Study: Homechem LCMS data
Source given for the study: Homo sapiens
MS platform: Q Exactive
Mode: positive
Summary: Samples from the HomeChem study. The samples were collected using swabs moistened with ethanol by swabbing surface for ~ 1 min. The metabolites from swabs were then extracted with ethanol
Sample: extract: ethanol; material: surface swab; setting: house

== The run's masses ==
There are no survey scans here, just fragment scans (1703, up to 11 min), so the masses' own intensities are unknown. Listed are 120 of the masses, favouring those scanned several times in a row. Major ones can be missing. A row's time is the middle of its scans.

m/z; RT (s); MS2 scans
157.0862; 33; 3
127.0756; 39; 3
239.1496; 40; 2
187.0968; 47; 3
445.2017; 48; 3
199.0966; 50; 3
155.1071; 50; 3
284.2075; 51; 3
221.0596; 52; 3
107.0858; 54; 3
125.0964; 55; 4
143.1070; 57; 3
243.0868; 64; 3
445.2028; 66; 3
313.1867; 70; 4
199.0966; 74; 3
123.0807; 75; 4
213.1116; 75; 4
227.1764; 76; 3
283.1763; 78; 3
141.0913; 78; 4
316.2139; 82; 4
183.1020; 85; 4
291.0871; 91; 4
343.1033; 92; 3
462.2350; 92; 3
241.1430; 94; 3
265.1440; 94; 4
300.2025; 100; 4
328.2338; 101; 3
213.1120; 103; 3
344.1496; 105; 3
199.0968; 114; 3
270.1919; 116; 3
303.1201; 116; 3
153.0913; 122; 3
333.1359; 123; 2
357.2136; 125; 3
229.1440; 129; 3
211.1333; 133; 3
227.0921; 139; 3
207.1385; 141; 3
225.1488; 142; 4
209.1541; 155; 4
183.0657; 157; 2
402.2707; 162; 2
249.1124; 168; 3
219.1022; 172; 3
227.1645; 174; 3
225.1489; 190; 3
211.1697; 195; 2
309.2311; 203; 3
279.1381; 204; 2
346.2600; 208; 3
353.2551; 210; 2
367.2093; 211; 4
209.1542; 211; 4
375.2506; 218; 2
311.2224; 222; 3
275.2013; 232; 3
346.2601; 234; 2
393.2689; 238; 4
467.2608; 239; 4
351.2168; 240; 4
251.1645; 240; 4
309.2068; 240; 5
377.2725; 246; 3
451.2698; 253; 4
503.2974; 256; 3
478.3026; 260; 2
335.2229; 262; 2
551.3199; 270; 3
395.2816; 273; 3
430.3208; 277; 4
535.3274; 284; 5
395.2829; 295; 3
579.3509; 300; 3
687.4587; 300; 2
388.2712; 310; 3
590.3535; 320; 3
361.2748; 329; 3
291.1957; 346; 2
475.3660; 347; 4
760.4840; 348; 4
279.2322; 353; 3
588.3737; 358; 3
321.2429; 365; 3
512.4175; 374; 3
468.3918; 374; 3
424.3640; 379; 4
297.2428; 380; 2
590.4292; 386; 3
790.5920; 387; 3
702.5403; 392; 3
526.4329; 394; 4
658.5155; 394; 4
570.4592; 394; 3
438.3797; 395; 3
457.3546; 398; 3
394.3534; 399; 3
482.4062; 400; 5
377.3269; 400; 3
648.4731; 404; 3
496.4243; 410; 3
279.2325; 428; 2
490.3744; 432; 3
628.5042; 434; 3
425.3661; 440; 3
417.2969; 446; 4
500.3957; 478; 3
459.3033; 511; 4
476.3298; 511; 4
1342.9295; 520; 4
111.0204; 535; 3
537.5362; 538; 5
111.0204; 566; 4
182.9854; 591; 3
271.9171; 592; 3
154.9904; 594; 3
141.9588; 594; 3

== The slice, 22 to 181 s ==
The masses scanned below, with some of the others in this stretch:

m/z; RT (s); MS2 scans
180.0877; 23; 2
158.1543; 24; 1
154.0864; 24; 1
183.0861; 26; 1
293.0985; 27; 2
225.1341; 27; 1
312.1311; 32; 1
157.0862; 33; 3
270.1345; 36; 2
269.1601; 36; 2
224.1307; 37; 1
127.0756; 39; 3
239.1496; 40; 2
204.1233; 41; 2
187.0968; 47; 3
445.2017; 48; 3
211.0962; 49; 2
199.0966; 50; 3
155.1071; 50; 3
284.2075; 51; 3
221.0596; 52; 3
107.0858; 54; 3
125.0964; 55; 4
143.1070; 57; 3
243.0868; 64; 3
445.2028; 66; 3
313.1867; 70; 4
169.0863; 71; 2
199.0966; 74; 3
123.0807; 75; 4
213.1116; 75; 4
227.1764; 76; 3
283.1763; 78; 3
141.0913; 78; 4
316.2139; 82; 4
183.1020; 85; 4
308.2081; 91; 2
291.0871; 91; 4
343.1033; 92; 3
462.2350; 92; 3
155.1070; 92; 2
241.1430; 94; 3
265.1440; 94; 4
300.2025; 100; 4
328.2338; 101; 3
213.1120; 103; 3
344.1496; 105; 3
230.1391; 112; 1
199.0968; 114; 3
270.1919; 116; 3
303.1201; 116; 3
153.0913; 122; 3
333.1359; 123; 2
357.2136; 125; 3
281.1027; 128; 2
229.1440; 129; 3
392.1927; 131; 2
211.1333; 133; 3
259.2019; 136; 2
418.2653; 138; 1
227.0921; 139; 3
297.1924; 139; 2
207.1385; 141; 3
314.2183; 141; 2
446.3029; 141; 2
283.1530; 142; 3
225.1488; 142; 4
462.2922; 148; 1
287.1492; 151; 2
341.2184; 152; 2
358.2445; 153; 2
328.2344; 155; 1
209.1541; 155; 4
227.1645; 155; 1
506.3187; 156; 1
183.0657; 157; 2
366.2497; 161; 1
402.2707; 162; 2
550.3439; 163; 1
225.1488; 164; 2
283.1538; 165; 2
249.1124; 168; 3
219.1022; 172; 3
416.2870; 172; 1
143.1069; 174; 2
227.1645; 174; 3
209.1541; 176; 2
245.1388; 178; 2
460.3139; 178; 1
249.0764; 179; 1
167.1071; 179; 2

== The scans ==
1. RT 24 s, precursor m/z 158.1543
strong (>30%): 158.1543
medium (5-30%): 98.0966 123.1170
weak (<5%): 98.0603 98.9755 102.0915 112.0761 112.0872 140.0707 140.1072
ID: Likely formula C9H19NO ([M+H]+, ion C9H20NO+). Estimated probability 0.96.
Annotated peaks: 98.0966 C6H12N+ (C3H8O lost); 102.0915 C5H12NO+ (C4H8 lost); 123.1170 C9H15+ (H2O + NH3 lost); 158.1543 C9H20NO+ precursor

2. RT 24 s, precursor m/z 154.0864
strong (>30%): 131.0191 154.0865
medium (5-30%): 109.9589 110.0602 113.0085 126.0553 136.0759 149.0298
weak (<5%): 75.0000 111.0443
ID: Tentative composition C8H12NO2+.

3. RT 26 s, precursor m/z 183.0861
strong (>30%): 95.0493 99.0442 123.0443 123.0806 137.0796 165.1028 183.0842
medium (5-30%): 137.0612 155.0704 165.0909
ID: Tentative composition C10H15OS+.

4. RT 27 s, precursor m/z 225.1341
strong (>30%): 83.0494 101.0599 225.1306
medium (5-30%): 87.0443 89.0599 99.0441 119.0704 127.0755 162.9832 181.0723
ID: Likely formula C9H20O6 ([M+H]+, ion C9H21O6+). Estimated probability 0.94. Likely class: Organooxygen compounds.
Annotated peaks: 83.0494 C5H7O+; 87.0443 C4H7O2+; 89.0599 C4H9O2+ (C5H12O4 lost); 99.0441 C5H7O2+; 101.0599 C5H9O2+; 119.0704 C5H11O3+ (C4H10O3 lost); 127.0755 C7H11O2+

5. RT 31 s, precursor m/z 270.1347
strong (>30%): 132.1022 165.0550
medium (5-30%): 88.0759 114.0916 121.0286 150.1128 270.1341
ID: Likely formula C13H19NO5 ([M+H]+, ion C13H20NO5+). Estimated probability 0.95. Likely class: Benzene and substituted derivatives.
Annotated peaks: 88.0759 C4H10NO+ (C9H10O4 lost); 114.0916 C6H12NO+ (C7H8O4 lost); 121.0286 C7H5O2+ (C6H15NO3 lost); 132.1022 C6H14NO2+ (C7H6O3 lost); 150.1128 C6H16NO3+ (C7H4O2 lost); 165.0550 C9H9O3+ (C4H11NO2 lost); 270.1341 C13H20NO5+ precursor

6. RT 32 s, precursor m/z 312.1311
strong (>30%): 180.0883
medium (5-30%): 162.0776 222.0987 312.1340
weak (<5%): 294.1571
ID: Likely formula C12H17N5O5 ([M+H]+, ion C12H18N5O5+). Estimated probability 0.96. Likely class: Purine nucleosides.
Annotated peaks: 162.0776 C7H8N5+ (C5H10O5 lost); 180.0883 C7H10N5O+ (C5H8O4 lost); 222.0987 C9H12N5O2+ (C3H6O3 lost); 312.1340 C12H18N5O5+ precursor

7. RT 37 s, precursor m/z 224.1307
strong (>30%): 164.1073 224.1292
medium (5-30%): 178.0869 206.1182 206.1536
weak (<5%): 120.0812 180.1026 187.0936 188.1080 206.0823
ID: Ion formula C12H18NO3+; adduct and structure open. Estimated probability 0.91.
Annotated peaks: 120.0812 C8H10N+ (C4H8O3 lost); 164.1073 C10H14NO+ (C2H4O2 lost); 178.0869 C10H12NO2+ (C2H6O lost); 180.1026 C10H14NO2+ (C2H4O lost); 188.1080 C12H14NO+ (2 H2O lost); 206.1182 C12H16NO2+ (H2O lost); 224.1292 C12H18NO3+ precursor

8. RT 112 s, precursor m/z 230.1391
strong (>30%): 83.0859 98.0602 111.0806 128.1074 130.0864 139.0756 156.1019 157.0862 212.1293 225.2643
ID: Ion formula C11H20NO4+; adduct and structure open. Estimated probability 0.99.
Annotated peaks: 83.0859 C6H11+ (C5H9NO4 lost); 98.0602 C5H8NO+ (C6H12O3 lost); 111.0806 C7H11O+ (C4H9NO3 lost); 128.1074 C7H14NO+ (C4H6O3 lost); 130.0864 C6H12NO2+ (C5H8O2 lost); 139.0756 C8H11O2+ (C3H9NO2 lost); 156.1019 C8H14NO2+ (C3H6O2 lost); 157.0862 C8H13O3+ (C3H7NO lost); 212.1293 C11H18NO3+ (H2O lost)

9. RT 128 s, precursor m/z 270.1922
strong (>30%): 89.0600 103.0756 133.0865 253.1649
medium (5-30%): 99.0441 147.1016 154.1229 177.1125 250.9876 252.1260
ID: Best structure, with high confidence: 2,5,8,11,14-Pentaoxahexadecan-16-ol, COCCOCCOCCOCCOCCO (C11H24O6, [M+NH4]+). Estimated probability 0.94. Likely class: Organooxygen compounds.
Annotated peaks: 89.0600 C4H9O2+; 99.0441 C5H7O2+; 103.0756 C5H11O2+ from *CCOCCOC; 133.0865 C6H13O3+; 147.1016 C7H15O3+ from *CCOCCOCCOC; 154.1229 C9H16NO+; 177.1125 C8H17O4+; 253.1649 C11H25O6+ (NH3 lost)
Ranked candidates for C11H24O6 [M+NH4]+: 2,5,8,11,14-Pentaoxahexadecan-16-ol, COCCOCCOCCOCCOCCO (0.94); something else (0.06)

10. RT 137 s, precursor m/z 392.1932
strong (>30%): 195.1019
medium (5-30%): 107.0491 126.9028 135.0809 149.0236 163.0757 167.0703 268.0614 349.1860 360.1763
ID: Mass differences fit HNCO to 349.1860. By mass alone: 135.0809 C9H11O+. Candidate ion formulas, none certain: C17H30NO9+ 0.36.

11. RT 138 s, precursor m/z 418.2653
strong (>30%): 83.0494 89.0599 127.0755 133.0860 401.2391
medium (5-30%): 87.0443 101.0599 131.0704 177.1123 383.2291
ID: Likely formula C17H36O10 ([M+NH4]+, ion C17H40NO10+). Estimated probability 0.96.
Annotated peaks: 83.0494 C5H7O+; 87.0443 C4H7O2+; 89.0599 C4H9O2+; 101.0599 C5H9O2+; 127.0755 C7H11O2+; 131.0704 C6H11O3+; 133.0860 C6H13O3+; 177.1123 C8H17O4+; 383.2291 C17H35O9+ (H2O + NH3 lost); 401.2391 C17H37O10+ (NH3 lost)

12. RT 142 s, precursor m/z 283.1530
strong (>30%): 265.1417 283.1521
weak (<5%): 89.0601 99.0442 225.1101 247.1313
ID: Likely formula C13H24O5 ([M+Na]+, ion C13H24NaO5+). Estimated probability 0.80.
Annotated peaks: 89.0601 C4H9O2+ (C9H15NaO3 lost); 99.0442 C5H7O2+ (C8H17NaO3 lost); 225.1101 C10H18NaO4+ (C3H6O lost); 265.1417 C13H22NaO4+ (H2O lost); 283.1521 C13H24NaO5+ precursor

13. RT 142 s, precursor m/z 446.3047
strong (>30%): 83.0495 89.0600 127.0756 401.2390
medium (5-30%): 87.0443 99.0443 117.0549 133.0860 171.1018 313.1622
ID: By mass alone: 171.1018 C9H15O3+, 133.0860 C6H13O3+, 127.0756 C7H11O2+, 117.0549 C5H9O3+, 99.0443 C5H7O2+, 89.0600 C4H9O2+, 87.0443 C4H7O2+, 83.0495 C5H7O+. Possible markers: 133.0860 (polyethylene glycol unit), 89.0600 (polyethylene glycol unit).

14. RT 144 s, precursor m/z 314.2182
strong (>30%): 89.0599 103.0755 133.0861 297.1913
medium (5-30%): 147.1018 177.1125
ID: [M+NH4]+ of C13H28O7, probably hexaethylene glycol monomethyl ether, COCCOCCOCCOCCOCCOCCO. Estimated probability 0.80. Likely class: Organooxygen compounds.
Annotated peaks: 89.0599 C4H9O2+; 103.0755 C5H11O2+ from *CCOCCOC; 133.0861 C6H13O3+; 147.1018 C7H15O3+ from *CCOCCOCCOC; 297.1913 C13H29O7+ (NH3 lost)
Ranked candidates for C13H28O7 [M+NH4]+: hexaethylene glycol monomethyl ether, COCCOCCOCCOCCOCCOCCO (0.80); something else (0.20)

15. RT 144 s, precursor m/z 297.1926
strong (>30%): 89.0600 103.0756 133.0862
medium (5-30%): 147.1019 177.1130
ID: Appears at about the same time as scan 14, and together they fit one molecule, C13H28O7, as [M+NH4]+ there and [M+H]+ here. [M+H]+ of C13H28O7, probably hexaethylene glycol monomethyl ether, COCCOCCOCCOCCOCCOCCO. Estimated probability 0.76.
Annotated peaks: 89.0600 C4H9O2+; 103.0756 C5H11O2+ from *CCOCCOC; 133.0862 C6H13O3+ (C7H16O4 lost); 147.1019 C7H15O3+ from *CCOCCOCCOC; 177.1130 C8H17O4+ (C5H12O3 lost)
Ranked candidates for C13H28O7 [M+H]+: hexaethylene glycol monomethyl ether, COCCOCCOCCOCCOCCOCCO (0.76); something else (0.24)

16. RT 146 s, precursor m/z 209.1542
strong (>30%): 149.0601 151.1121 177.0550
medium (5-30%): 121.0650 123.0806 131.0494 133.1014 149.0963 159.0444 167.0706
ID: Ion formula C13H21O2+; adduct and structure open.

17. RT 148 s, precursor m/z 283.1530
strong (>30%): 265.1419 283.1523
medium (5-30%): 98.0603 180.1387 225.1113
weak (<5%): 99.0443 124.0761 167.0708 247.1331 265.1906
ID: Tentative composition C13H24NaO5+. This scan alone may not settle the call. Estimated probability 0.86.
Annotated peaks: 99.0443 C5H7O2+ (C8H17NaO3 lost); 265.1419 C13H22NaO4+ (H2O lost); 283.1523 C13H24NaO5+ precursor

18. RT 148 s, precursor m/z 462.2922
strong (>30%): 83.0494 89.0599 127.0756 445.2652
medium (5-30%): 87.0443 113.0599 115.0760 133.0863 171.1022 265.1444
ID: Likely formula C19H40O11 ([M+NH4]+, ion C19H44NO11+). Estimated probability 0.98.
Annotated peaks: 83.0494 C5H7O+; 87.0443 C4H7O2+; 89.0599 C4H9O2+; 113.0599 C6H9O2+; 115.0760 C6H11O2+; 127.0756 C7H11O2+; 133.0863 C6H13O3+; 171.1022 C9H15O3+; 445.2652 C19H41O11+ (NH3 lost)

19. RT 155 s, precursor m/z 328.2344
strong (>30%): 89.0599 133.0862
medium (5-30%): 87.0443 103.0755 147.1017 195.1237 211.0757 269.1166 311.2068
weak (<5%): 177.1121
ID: Likely formula C14H30O7 ([M+NH4]+, ion C14H34NO7+). Estimated probability 0.98. Likely class: Organooxygen compounds.
Annotated peaks: 87.0443 C4H7O2+; 89.0599 C4H9O2+; 103.0755 C5H11O2+; 133.0862 C6H13O3+; 147.1017 C7H15O3+; 177.1121 C8H17O4+; 195.1237 C8H19O5+ (C6H15NO2 lost); 311.2068 C14H31O7+ (NH3 lost)
Ranked candidates for C14H30O7 [M+NH4]+: OCCCOCCOCCOCCOCCOCCCO (0.10); OCCCOCCCOCCOCCOCCOCCO (in silico) (0.05); CC(O)COC(C)COCCOCCOCCOCCO (in silico) (0.04); something else (0.81)

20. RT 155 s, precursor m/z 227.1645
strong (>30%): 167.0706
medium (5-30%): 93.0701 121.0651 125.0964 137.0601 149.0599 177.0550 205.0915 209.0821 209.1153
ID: Ion formula C13H23O3+; adduct and structure open. This scan alone may not settle the call. Much of the strong signal is not assigned to this ion.

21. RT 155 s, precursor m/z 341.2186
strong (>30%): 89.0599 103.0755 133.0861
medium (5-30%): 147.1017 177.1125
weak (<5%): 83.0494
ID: Tentatively COCCOCCOCCOCCOCCOCCOCCO (C15H32O8, [M+H]+). Estimated probability 0.69. Likely class: Organooxygen compounds.
Annotated peaks: 83.0494 C5H7O+; 89.0599 C4H9O2+; 103.0755 C5H11O2+; 133.0861 C6H13O3+; 147.1017 C7H15O3+ (C8H18O5 lost); 177.1125 C8H17O4+ (C7H16O4 lost)
Ranked candidates for C15H32O8 [M+H]+: COCCOCCOCCOCCOCCOCCOCCO (0.69); something else (0.31)

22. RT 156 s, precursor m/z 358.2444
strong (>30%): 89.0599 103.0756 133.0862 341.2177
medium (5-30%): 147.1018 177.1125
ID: Comes out with scan 21, and together they fit one molecule, C15H32O8, as [M+H]+ there and [M+NH4]+ here. [M+NH4]+ of C15H32O8, probably COCCOCCOCCOCCOCCOCCOCCO. Estimated probability 0.76. Likely class: Organooxygen compounds.
Annotated peaks: 89.0599 C4H9O2+; 103.0756 C5H11O2+ from *CCOCCOC; 133.0862 C6H13O3+; 147.1018 C7H15O3+ from *CCOCCOCCOC; 177.1125 C8H17O4+; 341.2177 C15H33O8+ (NH3 lost)
Ranked candidates for C15H32O8 [M+NH4]+: COCCOCCOCCOCCOCCOCCOCCO (0.76); something else (0.24)

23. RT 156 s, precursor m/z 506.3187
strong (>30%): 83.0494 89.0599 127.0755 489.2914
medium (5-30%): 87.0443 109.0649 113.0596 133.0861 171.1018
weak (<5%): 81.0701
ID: Likely formula C21H44O12 ([M+NH4]+, ion C21H48NO12+). Estimated probability 0.99.
Annotated peaks: 81.0701 C6H9+; 83.0494 C5H7O+; 87.0443 C4H7O2+; 89.0599 C4H9O2+; 109.0649 C7H9O+; 113.0596 C6H9O2+; 127.0755 C7H11O2+; 133.0861 C6H13O3+; 171.1018 C9H15O3+; 489.2914 C21H45O12+ (NH3 lost)
Ranked candidates for C21H44O12 [M+NH4]+: OCCOCCOCC(COCCOCCO)(COCCOCCO)COCCOCCO (0.11); OCCOCCOCCOCCOCC(O)CC(O)COCCOCCOCCOCCO (in silico) (0.05); something else (0.84)

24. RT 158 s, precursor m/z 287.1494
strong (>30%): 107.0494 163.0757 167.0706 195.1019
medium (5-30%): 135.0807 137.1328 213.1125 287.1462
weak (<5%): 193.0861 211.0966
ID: Tentatively COc1cc(CCCO)cc(OC)c1OC(CO)CO (C14H22O6, [M+H]+). Estimated probability 0.66. Likely class: Benzene and substituted derivatives.
Annotated peaks: 107.0494 C7H7O+ (C7H16O5 lost); 135.0807 C9H11O+ (C5H12O5 lost); 137.1328 C10H17+ (C4H6O6 lost); 167.0706 C9H11O3+ (C5H12O3 lost); 193.0861 C11H13O3+; 195.1019 C11H15O3+ (C3H8O3 lost); 211.0966 C11H15O4+ (C3H8O2 lost); 213.1125 C11H17O4+ (C3H6O2 lost); 287.1462 C14H23O6+ precursor
Ranked candidates for C14H22O6 [M+H]+: COc1cc(CCCO)cc(OC)c1OC(CO)CO (0.66); something else (0.34)

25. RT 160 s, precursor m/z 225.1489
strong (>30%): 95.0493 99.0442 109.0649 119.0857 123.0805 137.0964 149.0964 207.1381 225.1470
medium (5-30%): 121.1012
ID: Likely formula C13H20O3 ([M+H]+, ion C13H21O3+). Estimated probability 0.76.
Annotated peaks: 95.0493 C6H7O+ (C7H14O2 lost); 99.0442 C5H7O2+ (C8H14O lost); 109.0649 C7H9O+ (C6H12O2 lost); 119.0857 C9H11+ (C4H10O3 lost); 121.1012 C9H13+ (C4H8O3 lost); 123.0805 C8H11O+ (C5H10O2 lost); 137.0964 C9H13O+ (C4H8O2 lost); 149.0964 C10H13O+ (C3H8O2 lost); 207.1381 C13H19O2+ (H2O lost); 225.1470 C13H21O3+ precursor

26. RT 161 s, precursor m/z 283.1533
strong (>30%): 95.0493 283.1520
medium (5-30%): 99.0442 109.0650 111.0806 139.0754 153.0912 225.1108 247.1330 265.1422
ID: Mass differences fit H2O to 265.1422, 2 H2O to 247.1330. By mass alone: 111.0806 C7H11O+, 109.0650 C7H9O+, 99.0442 C5H7O2+, 95.0493 C6H7O+. Candidate ion formulas, none certain: C13H24NaO5+ 0.17.

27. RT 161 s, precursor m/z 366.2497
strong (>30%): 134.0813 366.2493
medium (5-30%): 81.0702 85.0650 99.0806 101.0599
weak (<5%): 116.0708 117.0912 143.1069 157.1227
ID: The ion is best explained as C17H36NO7+.
Annotated peaks: 81.0702 C6H9+; 85.0650 C5H9O+; 99.0806 C6H11O+; 101.0599 C5H9O2+; 116.0708 C5H10NO2+; 117.0912 C6H13O2+; 134.0813 C5H12NO3+; 143.1069 C8H15O2+; 157.1227 C9H17O2+; 366.2493 C17H36NO7+ precursor

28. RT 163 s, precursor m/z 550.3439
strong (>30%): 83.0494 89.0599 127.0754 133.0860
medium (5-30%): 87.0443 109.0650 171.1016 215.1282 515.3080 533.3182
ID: Likely formula C23H48O13 ([M+NH4]+, ion C23H52NO13+). Estimated probability 0.93.
Annotated peaks: 83.0494 C5H7O+; 87.0443 C4H7O2+; 89.0599 C4H9O2+; 109.0650 C7H9O+; 127.0754 C7H11O2+; 133.0860 C6H13O3+; 171.1016 C9H15O3+; 215.1282 C11H19O4+; 515.3080 C23H47O12+ (H2O + NH3 lost); 533.3182 C23H49O13+ (NH3 lost)
Ranked candidates for C23H48O13 [M+NH4]+: OCCOCCOCCOCCOCCOCC(O)COCCOCCOCCOCCOCCO (in silico) (0.08); OCCOCCOCCOCCOCCOCC(O)CC(O)COCCOCCOCCOCCO (in silico) (0.06); something else (0.86)

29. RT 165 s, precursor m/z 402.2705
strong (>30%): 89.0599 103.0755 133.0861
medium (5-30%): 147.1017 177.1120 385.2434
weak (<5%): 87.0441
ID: [M+NH4]+ of C17H36O9, probably COCCOCCOCCOCCOCCOCCOCCOCCO. Estimated probability 0.77. Likely class: Organooxygen compounds.
Annotated peaks: 87.0441 C4H7O2+; 89.0599 C4H9O2+; 103.0755 C5H11O2+ from *CCOCCOC; 133.0861 C6H13O3+; 147.1017 C7H15O3+ from *CCOCCOCCOC; 177.1120 C8H17O4+; 385.2434 C17H37O9+ (NH3 lost)
Ranked candidates for C17H36O9 [M+NH4]+: COCCOCCOCCOCCOCCOCCOCCOCCO (0.77); something else (0.23)

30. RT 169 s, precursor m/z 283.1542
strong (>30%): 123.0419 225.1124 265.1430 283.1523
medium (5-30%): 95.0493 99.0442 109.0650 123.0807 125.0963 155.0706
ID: Mass differences fit H2O to 265.1430. By mass alone: 155.0706 C8H11O3+, 125.0963 C8H13O+, 123.0807 C8H11O+, 109.0650 C7H9O+, 99.0442 C5H7O2+, 95.0493 C6H7O+.

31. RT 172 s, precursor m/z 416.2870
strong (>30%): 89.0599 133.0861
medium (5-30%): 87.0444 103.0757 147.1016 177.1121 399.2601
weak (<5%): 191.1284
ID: Likely formula C18H38O9 ([M+NH4]+, ion C18H42NO9+). Estimated probability 0.97. Likely class: Organooxygen compounds.
Annotated peaks: 87.0444 C4H7O2+; 89.0599 C4H9O2+; 103.0757 C5H11O2+; 133.0861 C6H13O3+; 147.1016 C7H15O3+; 177.1121 C8H17O4+; 191.1284 C9H19O4+; 399.2601 C18H39O9+ (NH3 lost)
Ranked candidates for C18H38O9 [M+NH4]+: CC(O)COC(C)COCCOCCOCCOCCOCCOCCO (in silico) (0.13); COCCOCCOCCOCCOCCOCCOCCOCCCO (0.05); COCCOCCOCCOCCOCCOCCOCCOCCOC (0.05); CC(CO)OCC(C)OCCOCCOCCOCCOCCOCCO (in silico) (0.03); something else (0.74)

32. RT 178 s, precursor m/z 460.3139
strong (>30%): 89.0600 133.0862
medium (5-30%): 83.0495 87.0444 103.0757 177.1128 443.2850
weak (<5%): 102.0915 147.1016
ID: Likely formula C20H42O10 ([M+NH4]+, ion C20H46NO10+). Estimated probability 0.96. Likely class: Organooxygen compounds.
Annotated peaks: 83.0495 C5H7O+; 87.0444 C4H7O2+; 89.0600 C4H9O2+; 103.0757 C5H11O2+; 133.0862 C6H13O3+; 147.1016 C7H15O3+; 177.1128 C8H17O4+; 443.2850 C20H43O10+ (NH3 lost)
Ranked candidates for C20H42O10 [M+NH4]+: OCCOCCOCCOCCOCCCCOCCOCCOCCOCCO (0.48); PEG-10EO, CCOCCOCCOCCOCCOCCOCCOCCOCCOCCO (0.08); something else (0.44)

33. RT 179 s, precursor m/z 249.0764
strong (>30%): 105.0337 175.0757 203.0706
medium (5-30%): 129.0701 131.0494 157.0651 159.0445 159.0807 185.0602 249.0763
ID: Likely formula C13H12O5 ([M+H]+, ion C13H13O5+). Estimated probability 0.75.
Annotated peaks: 105.0337 C7H5O+ (C6H8O4 lost); 129.0701 C10H9+ (C3H4O5 lost); 131.0494 C9H7O+ (C4H6O4 lost); 157.0651 C11H9O+ (C2H4O4 lost); 159.0445 C10H7O2+ (C3H6O3 lost); 159.0807 C11H11O+ (C2H2O4 lost); 175.0757 C11H11O2+ (C2H2O3 lost); 185.0602 C12H9O2+ (CH2O2 + H2O lost); 203.0706 C12H11O3+ (CH2O2 lost); 249.0763 C13H13O5+ precursor

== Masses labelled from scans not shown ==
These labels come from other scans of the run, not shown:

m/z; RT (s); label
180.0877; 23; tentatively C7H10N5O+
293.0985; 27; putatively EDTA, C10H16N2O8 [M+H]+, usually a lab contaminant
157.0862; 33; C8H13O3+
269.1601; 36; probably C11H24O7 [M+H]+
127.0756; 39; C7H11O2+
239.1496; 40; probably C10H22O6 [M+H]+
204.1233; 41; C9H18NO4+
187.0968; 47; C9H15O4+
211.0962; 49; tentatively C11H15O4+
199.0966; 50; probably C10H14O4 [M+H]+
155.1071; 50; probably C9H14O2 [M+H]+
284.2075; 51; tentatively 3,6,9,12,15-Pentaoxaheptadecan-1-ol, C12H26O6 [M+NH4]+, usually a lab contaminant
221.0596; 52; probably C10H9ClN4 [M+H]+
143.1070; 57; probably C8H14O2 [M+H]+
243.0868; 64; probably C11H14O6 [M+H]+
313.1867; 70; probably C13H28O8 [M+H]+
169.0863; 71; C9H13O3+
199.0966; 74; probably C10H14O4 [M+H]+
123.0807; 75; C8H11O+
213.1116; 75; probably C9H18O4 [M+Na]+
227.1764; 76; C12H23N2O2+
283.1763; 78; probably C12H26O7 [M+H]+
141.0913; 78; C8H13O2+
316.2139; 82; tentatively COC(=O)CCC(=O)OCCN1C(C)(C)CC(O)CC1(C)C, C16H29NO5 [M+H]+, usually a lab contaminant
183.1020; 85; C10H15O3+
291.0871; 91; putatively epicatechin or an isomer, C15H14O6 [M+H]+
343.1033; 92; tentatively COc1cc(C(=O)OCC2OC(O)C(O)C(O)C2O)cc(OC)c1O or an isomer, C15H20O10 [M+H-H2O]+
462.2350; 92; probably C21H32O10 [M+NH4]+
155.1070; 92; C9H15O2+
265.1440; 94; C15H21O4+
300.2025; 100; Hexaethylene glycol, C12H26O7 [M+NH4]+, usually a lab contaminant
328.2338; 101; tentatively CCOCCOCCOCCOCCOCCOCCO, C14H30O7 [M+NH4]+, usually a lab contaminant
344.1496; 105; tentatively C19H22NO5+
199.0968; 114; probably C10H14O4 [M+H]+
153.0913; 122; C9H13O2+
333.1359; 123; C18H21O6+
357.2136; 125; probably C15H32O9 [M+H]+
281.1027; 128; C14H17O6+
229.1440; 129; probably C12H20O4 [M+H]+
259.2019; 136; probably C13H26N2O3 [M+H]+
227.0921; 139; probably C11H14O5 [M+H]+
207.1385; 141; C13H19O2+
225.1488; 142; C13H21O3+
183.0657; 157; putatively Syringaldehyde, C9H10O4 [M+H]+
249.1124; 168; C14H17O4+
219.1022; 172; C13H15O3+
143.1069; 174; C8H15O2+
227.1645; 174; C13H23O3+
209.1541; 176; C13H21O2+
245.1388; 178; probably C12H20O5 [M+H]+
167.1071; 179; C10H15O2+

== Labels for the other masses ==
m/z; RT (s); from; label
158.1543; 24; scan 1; probably C9H19NO [M+H]+
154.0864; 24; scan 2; tentatively C8H12NO2+
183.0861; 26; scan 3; tentatively C10H15OS+
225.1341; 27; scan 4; probably C9H20O6 [M+H]+
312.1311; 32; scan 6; probably C12H17N5O5 [M+H]+
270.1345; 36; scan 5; probably C13H19NO5 [M+H]+
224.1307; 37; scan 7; C12H18NO3+
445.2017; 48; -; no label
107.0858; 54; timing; probably [M+H-2H2O]+ of the molecule that gives 143.1070 (C8H14O2)
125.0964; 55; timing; probably [M+H-H2O]+ of the molecule that gives 143.1070 (C8H14O2)
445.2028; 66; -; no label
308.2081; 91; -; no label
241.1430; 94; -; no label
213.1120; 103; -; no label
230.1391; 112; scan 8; C11H20NO4+
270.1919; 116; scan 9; 2,5,8,11,14-Pentaoxahexadecan-16-ol, C11H24O6 [M+NH4]+, usually a lab contaminant
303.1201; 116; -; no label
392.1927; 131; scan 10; no label
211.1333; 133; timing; probably [M+H-H2O]+ of the molecule that gives 229.1440 (C12H20O4)
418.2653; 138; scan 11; probably C17H36O10 [M+NH4]+
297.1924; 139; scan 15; likely hexaethylene glycol monomethyl ether, C13H28O7 [M+H]+, usually a lab contaminant
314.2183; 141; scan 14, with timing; probably [M+NH4]+ of the molecule that gives 297.1924 (likely hexaethylene glycol monomethyl ether), usually a lab contaminant
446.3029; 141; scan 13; no label
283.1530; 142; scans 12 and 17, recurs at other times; probably C13H24O5 [M+Na]+ (perhaps background, or a peak's tail)
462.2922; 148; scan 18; probably C19H40O11 [M+NH4]+
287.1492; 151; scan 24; tentatively COc1cc(CCCO)cc(OC)c1OC(CO)CO, C14H22O6 [M+H]+
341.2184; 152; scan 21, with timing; probably [M+H]+ of the molecule that gives 358.2445 (likely COCCOCCOCCOCCOCCOCCOCCO), usually a lab contaminant
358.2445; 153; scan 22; likely COCCOCCOCCOCCOCCOCCOCCO, C15H32O8 [M+NH4]+, usually a lab contaminant
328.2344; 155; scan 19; probably C14H30O7 [M+NH4]+
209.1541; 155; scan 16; probably C13H21O2+
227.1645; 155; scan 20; probably C13H23O3+ (the spectrum may be mixed)
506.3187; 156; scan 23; probably C21H44O12 [M+NH4]+
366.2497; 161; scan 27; C17H36NO7+
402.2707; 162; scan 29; likely COCCOCCOCCOCCOCCOCCOCCOCCO, C17H36O9 [M+NH4]+, usually a lab contaminant
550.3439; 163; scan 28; probably C23H48O13 [M+NH4]+
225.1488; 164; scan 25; probably C13H20O3 [M+H]+
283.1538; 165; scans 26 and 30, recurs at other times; no label (perhaps background, or a peak's tail)
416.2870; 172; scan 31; probably C18H38O9 [M+NH4]+
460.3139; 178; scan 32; probably C20H42O10 [M+NH4]+
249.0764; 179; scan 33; probably C13H12O5 [M+H]+

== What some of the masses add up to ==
- At 57 s, 3 masses probably come from one molecule, C8H14O2: 143.1070 [M+H]+, 125.0964 [M+H-H2O]+ and 107.0858 [M+H-2H2O]+.
- At 129 s, 2 masses probably come from one molecule, C12H20O4: 229.1440 [M+H]+ and 211.1333 [M+H-H2O]+.
- At 139 s, 2 masses probably come from one molecule, likely hexaethylene glycol monomethyl ether (C13H28O7), usually a lab contaminant: 297.1924 [M+H]+ and 314.2183 [M+NH4]+.
- At 153 s, 2 masses probably come from one molecule, likely COCCOCCOCCOCCOCCOCCOCCO (C15H32O8), usually a lab contaminant: 358.2445 [M+NH4]+ and 341.2184 [M+H]+.